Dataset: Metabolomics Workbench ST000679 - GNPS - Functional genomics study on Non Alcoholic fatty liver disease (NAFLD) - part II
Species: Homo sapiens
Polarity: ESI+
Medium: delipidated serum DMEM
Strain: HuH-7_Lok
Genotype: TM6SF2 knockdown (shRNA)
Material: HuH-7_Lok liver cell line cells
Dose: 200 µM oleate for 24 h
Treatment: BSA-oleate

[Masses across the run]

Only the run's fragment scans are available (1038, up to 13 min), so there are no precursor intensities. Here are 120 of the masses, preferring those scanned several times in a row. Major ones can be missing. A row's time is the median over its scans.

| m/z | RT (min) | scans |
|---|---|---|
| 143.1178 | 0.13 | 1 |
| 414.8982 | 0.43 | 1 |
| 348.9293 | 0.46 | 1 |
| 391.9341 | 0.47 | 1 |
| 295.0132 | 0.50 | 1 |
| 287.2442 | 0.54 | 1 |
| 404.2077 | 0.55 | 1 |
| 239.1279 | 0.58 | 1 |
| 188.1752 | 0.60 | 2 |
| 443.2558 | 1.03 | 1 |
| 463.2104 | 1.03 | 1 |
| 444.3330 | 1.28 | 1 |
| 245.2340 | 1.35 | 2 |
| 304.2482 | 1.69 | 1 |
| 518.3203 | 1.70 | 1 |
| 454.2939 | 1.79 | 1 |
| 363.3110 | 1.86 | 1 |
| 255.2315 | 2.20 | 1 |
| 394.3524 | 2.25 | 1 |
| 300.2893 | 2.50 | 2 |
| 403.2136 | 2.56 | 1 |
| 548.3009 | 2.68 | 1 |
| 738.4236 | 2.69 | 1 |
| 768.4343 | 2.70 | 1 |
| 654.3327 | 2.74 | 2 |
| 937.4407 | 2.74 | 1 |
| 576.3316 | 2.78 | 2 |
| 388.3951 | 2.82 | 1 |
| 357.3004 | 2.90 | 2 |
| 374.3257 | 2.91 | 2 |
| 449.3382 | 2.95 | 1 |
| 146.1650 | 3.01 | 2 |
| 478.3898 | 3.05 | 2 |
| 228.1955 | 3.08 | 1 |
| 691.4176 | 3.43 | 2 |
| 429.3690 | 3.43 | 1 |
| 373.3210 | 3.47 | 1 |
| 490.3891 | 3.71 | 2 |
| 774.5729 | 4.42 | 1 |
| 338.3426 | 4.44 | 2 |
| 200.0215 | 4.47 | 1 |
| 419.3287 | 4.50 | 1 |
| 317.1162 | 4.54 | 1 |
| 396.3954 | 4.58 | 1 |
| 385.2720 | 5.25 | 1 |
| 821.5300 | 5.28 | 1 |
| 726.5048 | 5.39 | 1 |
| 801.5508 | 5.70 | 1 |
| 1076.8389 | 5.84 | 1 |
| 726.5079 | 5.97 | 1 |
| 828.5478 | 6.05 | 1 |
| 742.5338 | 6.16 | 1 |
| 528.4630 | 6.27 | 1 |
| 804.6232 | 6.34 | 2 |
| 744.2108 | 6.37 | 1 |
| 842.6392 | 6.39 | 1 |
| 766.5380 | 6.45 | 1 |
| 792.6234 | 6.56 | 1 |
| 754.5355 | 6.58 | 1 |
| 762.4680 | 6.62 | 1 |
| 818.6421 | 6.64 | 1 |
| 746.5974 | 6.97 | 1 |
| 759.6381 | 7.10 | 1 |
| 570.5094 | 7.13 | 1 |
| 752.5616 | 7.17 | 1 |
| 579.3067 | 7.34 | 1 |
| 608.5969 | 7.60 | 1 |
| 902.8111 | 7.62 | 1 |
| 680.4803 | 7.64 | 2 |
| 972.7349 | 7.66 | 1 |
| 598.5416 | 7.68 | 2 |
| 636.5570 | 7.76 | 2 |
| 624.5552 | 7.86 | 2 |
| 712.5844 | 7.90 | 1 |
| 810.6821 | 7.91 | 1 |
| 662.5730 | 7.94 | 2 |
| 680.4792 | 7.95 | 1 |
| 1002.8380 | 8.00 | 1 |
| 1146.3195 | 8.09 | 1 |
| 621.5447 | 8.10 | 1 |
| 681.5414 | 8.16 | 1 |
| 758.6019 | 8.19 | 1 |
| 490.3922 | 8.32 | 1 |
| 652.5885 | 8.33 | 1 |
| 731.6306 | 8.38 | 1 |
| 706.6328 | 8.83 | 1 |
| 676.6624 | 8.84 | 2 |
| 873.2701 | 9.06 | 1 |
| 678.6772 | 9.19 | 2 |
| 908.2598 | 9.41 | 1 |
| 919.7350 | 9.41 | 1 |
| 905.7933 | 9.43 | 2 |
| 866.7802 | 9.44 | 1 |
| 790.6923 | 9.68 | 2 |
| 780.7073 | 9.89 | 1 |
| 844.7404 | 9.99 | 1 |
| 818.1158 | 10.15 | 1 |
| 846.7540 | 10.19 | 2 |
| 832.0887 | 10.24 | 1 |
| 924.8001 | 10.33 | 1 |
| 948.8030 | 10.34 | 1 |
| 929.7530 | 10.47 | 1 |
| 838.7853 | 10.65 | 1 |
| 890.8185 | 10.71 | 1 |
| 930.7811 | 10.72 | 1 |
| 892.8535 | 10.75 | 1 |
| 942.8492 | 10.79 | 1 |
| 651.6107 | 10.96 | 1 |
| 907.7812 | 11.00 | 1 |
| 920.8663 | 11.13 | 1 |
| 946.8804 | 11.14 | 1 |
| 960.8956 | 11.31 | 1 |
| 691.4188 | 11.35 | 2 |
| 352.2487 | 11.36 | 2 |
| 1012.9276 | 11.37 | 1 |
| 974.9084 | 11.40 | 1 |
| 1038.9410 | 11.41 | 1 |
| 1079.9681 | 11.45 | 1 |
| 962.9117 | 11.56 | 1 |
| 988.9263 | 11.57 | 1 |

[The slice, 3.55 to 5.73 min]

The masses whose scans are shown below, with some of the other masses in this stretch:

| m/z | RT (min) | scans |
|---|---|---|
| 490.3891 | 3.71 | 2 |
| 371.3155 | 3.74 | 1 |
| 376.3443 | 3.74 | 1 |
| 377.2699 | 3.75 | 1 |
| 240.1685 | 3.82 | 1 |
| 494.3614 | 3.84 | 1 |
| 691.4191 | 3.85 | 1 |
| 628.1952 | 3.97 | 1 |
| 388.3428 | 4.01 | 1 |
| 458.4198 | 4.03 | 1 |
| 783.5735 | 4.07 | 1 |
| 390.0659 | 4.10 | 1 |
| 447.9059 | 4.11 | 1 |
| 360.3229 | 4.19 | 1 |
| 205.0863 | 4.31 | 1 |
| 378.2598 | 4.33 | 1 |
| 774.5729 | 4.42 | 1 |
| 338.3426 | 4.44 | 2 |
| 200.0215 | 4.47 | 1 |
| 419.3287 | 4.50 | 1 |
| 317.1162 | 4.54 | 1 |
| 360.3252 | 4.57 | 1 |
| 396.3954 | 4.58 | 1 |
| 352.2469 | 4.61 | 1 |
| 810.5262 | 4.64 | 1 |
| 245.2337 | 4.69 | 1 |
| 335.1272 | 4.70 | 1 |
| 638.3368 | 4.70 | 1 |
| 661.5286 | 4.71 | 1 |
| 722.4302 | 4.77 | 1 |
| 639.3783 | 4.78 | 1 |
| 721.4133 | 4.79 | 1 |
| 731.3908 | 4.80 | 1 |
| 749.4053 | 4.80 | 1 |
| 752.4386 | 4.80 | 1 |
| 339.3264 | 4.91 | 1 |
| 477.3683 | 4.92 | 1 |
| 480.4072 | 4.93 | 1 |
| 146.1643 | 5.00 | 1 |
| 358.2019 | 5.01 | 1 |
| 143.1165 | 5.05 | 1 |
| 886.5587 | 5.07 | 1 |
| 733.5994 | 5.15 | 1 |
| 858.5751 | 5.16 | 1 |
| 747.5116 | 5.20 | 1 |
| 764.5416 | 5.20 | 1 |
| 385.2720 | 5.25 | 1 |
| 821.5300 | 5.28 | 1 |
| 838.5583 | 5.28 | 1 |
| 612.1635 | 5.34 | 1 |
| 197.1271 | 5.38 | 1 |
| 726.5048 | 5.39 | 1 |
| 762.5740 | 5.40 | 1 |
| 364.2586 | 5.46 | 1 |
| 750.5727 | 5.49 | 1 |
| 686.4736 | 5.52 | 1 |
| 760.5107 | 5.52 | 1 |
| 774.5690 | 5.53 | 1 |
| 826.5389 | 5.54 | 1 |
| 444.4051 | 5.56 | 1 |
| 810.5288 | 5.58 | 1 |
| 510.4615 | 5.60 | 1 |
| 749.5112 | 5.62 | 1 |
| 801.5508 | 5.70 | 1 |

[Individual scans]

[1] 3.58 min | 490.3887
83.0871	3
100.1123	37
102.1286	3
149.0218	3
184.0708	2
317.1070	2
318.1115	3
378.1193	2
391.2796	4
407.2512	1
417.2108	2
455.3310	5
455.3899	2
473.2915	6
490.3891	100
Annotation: Best ion formula, uncertain: C30H52NO4+. A better scan would help confirm this.
Fragment ions: 490.3891 = precursor | 102.1286 = C6H16N+ | 100.1123 = C6H14N+

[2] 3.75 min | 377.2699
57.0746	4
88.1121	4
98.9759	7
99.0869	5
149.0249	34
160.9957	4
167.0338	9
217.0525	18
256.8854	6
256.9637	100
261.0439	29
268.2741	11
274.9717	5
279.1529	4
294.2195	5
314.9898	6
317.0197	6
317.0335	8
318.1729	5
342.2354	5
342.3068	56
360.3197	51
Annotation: Best ion formula, uncertain: C23H37O4+. A better scan would help confirm this. Much of the strong signal is not assigned to this ion.

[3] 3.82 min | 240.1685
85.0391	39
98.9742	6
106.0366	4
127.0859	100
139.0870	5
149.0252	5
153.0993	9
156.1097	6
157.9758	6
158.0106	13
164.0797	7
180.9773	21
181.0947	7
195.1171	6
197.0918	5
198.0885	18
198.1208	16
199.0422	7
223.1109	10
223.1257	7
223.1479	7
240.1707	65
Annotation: Mass differences fit C3H6 to 198.1208. By mass alone: 85.0391 C3H5N2O+.

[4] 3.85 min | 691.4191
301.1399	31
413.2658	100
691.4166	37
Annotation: Composition C40H60NaO8+; not identified further.
Fragment ions: 691.4166 = precursor | 413.2658 = C24H38NaO4+ | 301.1399 = C16H22NaO4+

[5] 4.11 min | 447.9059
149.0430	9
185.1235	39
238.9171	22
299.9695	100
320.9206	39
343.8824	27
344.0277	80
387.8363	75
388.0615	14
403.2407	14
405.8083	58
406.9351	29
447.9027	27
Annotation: Reads as inorganic or metal-containing ion.

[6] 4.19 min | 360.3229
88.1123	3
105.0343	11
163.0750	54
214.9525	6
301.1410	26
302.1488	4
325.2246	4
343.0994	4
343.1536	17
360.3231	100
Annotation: Best ion formula, uncertain: C22H43NNaO+. This ion alone may not settle the call.

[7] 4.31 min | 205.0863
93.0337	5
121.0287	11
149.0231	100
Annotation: Composition C12H13O3+; not identified further.
Fragment ions: 149.0231 = C8H5O3+ (C4H8 lost) | 121.0287 = C7H5O2+ (C5H8O lost) | 93.0337 = C6H5O+ (C6H8O2 lost)

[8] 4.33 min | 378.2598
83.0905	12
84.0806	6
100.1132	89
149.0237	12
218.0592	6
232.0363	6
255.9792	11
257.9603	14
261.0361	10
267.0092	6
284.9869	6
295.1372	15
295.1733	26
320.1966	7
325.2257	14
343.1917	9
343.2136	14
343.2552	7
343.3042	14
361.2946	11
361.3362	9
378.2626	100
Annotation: By mass alone: 100.1132 C6H14N+, 84.0806 C5H10N+.

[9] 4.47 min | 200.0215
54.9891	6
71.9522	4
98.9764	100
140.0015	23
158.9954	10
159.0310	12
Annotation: Likely calcium adduct ion: CaC6H10NO4+.

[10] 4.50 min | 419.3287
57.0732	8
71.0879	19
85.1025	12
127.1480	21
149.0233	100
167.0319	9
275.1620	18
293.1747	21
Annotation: By mass alone: 127.1480 C9H19+. Tentative formulas, best first: C23H48O4P+, score 0.21.

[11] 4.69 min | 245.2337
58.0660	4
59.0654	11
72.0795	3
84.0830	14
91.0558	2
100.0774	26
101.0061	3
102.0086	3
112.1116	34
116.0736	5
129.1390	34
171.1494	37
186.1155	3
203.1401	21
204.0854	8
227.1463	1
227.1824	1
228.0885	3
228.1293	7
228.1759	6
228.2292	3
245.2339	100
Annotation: Tentatively N1-acetylspermine, CC(=O)NCCCNCCCCNCCCN (C12H28N4O, [M+H]+). The call may need more than this one scan.
Chance of each structure for C12H28N4O [M+H]+: 0.54 N1-acetylspermine, CC(=O)NCCCNCCCCNCCCN | 0.46 other
Fragment ions: 245.2339 = precursor | 171.1494 = C9H19N2O+ (C3H10N2 lost) | 129.1390 = C7H17N2+ (C5H12N2O lost) | 112.1116 = C7H14N+ (C5H15N3O lost) | 58.0660 = C3H8N+ (C9H21N3O lost)

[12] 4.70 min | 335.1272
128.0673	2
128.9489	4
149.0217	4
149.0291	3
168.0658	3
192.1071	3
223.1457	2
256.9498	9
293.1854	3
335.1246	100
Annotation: Best ion formula, uncertain: C19H20NaO4+. This ion alone may not settle the call.

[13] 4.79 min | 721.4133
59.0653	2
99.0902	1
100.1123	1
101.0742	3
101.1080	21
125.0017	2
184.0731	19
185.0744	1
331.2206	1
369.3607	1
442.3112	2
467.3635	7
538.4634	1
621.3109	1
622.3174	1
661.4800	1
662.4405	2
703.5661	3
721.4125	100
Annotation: By mass alone: 101.1080 C5H13N2+, 100.1123 C6H14N+.

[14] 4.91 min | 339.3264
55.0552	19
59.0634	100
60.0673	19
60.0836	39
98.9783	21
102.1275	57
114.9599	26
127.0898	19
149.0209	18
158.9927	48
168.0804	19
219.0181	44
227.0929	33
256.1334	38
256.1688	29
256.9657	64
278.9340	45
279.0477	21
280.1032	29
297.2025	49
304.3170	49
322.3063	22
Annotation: By mass alone: 102.1275 C6H16N+, 55.0552 C4H7+.

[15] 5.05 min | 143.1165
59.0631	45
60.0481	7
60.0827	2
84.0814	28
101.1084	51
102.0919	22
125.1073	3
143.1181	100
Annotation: By mass alone: 125.1073 C7H13N2+, 102.0919 C5H12NO+, 101.1084 C5H13N2+, 84.0814 C5H10N+. Commonly read as 84.0814 (lysine or pipecolate immonium), though other structures fit.

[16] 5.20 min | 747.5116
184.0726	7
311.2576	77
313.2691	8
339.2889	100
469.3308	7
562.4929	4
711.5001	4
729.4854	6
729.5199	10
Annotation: Ion C40H76O10P+, likely [M+H]+ of C40H75O10P; structure open. Likely class: Glycerophospholipids.
Fragment ions: 711.5001 = C40H72O8P+ (2 H2O lost) | 469.3308 = C23H50O7P+ | 339.2889 = C21H39O3+ | 311.2576 = C19H35O3+

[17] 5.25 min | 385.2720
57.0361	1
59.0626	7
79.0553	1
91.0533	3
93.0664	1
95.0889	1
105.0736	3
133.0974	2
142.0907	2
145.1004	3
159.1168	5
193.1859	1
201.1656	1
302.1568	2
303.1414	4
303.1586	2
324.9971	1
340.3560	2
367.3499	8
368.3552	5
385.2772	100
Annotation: By mass alone: 159.1168 C12H15+, 133.0974 C5H13N2O2+, 79.0553 C6H7+.

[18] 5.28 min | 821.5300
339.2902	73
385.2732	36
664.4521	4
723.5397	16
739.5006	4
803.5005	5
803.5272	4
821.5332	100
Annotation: Best ion formula, uncertain: C46H78O10P+.
Fragment ions: 821.5332 = precursor | 803.5272 = C46H76O9P+ (H2O lost) | 339.2902 = C21H39O3+

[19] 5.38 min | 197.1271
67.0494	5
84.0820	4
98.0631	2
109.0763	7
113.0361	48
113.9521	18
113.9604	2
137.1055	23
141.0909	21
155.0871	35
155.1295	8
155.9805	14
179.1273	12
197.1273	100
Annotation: Best ion formula, uncertain: C10H17N2O2+. The call may need more than this one scan.

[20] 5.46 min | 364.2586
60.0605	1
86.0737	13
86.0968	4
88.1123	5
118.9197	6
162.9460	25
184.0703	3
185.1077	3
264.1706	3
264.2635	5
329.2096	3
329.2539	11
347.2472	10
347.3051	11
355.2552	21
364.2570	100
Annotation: By mass alone: 88.1123 C5H14N+, 86.0968 C5H12N+.

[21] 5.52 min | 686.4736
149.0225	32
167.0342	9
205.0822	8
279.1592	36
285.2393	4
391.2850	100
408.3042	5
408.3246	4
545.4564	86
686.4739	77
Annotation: Lipid: PE 32:3 (C37H68NO8P, [M+H]+).
Fragment ions: 686.4739 = precursor | 545.4564 = C35H61O4+ (C2H8NO4P lost) | 408.3246 = C21H47NO4P+ | 391.2850 = C24H39O4+ | 279.1592 = C16H23O4+ | 167.0342 = C8H7O4+ | 149.0225 = C8H5O3+

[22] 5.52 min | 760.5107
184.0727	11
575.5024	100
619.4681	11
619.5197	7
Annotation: Fragments are those of a phosphatidylserine. Mass fits PS 34:2, C40H74NO10P, as [M+H]+.
Fragment ions: 619.5197 = C39H72O3P+ (CH3NO7 lost) | 619.4681 = C34H68O7P+ (C6H7NO3 lost) | 575.5024 = C37H67O4+ (C3H8NO6P lost)

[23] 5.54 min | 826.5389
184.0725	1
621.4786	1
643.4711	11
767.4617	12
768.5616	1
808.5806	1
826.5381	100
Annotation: Ion C46H78NNaO8P+, likely [M+Na]+ of C46H78NO8P; structure open.
Fragment ions: 826.5381 = precursor | 767.4617 = C43H69NaO8P+ (C3H9N lost)

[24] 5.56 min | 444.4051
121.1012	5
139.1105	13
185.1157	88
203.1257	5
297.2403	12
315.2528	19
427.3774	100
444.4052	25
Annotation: Composition C26H54NO4+; not identified further. This ion alone may not settle the call.
Fragment ions: 444.4052 = precursor | 427.3774 = C26H51O4+ (NH3 lost) | 315.2528 = C18H35O4+ (C8H19N lost) | 121.1012 = C9H13+

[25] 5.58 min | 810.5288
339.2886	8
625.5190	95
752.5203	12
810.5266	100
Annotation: Fragments are those of a phosphatidylserine. Mass fits PS 38:5, C44H76NO10P, as [M+H]+.
Fragment ions: 810.5266 = precursor | 752.5203 = C42H75NO8P+ (C2H2O2 lost) | 339.2886 = C21H39O3+

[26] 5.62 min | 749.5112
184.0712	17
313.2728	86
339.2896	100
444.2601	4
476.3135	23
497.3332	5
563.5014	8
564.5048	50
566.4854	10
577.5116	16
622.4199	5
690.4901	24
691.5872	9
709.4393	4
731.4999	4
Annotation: Tentative formulas, best first: C45H69N2O7+, score 0.13.

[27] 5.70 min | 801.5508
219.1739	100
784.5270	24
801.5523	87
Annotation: Tentatively Irganox 3114, CC(C)(C)c1cc(Cn2c(=O)n(Cc3cc(C(C)(C)C)c(O)c(C(C)(C)C)c3)c(=O)n(Cc3cc(C(C)(C)C)c(O)c(C(C)(C)C)c3)c2=O)cc(C(C)(C)C)c1O (C48H69N3O6, [M+NH4]+).
Chance of each structure for C48H69N3O6 [M+NH4]+: 0.66 Irganox 3114, CC(C)(C)c1cc(Cn2c(=O)n(Cc3cc(C(C)(C)C)c(O)c(C(C)(C)C)c3)c(=O)n(Cc3cc(C(C)(C)C)c(O)c(C(C)(C)C)c3)c2=O)cc(C(C)(C)C)c1O | 0.34 other
Fragment ions: 801.5523 = precursor | 784.5270 = C48H70N3O6+ (NH3 lost) | 219.1739 = C15H23O+

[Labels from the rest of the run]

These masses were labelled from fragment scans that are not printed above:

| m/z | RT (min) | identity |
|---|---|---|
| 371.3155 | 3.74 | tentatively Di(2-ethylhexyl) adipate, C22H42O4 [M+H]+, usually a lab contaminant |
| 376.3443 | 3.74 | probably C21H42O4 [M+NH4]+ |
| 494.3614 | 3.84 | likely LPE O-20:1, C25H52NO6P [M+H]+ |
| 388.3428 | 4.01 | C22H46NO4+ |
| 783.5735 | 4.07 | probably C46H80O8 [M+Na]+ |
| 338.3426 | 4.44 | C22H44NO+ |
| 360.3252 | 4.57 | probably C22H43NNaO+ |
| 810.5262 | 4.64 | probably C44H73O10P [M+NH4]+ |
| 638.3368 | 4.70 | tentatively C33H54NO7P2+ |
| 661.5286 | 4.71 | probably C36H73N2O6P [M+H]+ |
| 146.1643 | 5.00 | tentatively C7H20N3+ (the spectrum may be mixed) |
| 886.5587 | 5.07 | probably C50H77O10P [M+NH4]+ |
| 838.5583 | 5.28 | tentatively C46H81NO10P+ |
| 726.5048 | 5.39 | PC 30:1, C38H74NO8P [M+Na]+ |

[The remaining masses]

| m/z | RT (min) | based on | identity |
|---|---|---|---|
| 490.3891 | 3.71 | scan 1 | tentatively C30H52NO4+ |
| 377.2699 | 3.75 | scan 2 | tentatively C23H37O4+ (the spectrum may be mixed) |
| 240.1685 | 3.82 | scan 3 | no label |
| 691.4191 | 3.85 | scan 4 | C40H60NaO8+ |
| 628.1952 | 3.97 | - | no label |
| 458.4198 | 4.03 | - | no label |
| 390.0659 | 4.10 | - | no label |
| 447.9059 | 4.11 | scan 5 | probably an inorganic or metal-containing ion |
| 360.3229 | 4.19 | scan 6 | tentatively C22H43NNaO+ |
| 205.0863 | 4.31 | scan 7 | C12H13O3+ |
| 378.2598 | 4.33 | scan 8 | no label |
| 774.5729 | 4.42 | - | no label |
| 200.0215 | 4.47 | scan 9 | probably a calcium adduct ion |
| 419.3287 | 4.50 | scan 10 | no label |
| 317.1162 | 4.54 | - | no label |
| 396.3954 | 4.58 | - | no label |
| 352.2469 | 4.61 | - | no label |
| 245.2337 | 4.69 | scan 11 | tentatively N1-acetylspermine, C12H28N4O [M+H]+ |
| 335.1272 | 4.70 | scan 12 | tentatively C19H20NaO4+ |
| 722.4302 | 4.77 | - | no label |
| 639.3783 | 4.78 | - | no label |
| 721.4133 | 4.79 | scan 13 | no label |
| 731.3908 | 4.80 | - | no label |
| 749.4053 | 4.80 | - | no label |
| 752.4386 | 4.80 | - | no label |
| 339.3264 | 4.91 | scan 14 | no label |
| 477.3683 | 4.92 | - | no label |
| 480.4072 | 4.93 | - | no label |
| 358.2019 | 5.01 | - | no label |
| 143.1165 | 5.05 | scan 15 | no label |
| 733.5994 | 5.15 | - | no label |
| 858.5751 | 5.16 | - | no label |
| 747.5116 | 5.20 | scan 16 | probably C40H75O10P [M+H]+ |
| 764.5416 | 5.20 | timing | probably [M+NH4]+ of the molecule that gives 747.5116 (C40H75O10P) |
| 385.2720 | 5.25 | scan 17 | no label |
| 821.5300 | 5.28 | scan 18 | tentatively C46H78O10P+ |
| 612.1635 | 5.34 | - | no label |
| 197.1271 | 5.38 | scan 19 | tentatively C10H17N2O2+ |
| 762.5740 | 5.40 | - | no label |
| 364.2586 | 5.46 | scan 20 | no label |
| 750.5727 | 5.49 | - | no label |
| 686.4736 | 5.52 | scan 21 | PE 32:3, C37H68NO8P [M+H]+ |
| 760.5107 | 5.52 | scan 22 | PS 34:2, C40H74NO10P [M+H]+ |
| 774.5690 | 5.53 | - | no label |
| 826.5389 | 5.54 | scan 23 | probably C46H78NO8P [M+Na]+ |
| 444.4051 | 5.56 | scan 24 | probably C26H54NO4+ |
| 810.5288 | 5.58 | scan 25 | PS 38:5, C44H76NO10P [M+H]+ |
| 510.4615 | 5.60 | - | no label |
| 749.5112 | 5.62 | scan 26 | no label |
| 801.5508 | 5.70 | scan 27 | tentatively Irganox 3114, C48H69N3O6 [M+NH4]+, usually a lab contaminant |

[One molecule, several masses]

- At 5.20 min, 2 masses probably come from one molecule, C40H75O10P: 747.5116 [M+H]+ and 764.5416 [M+NH4]+.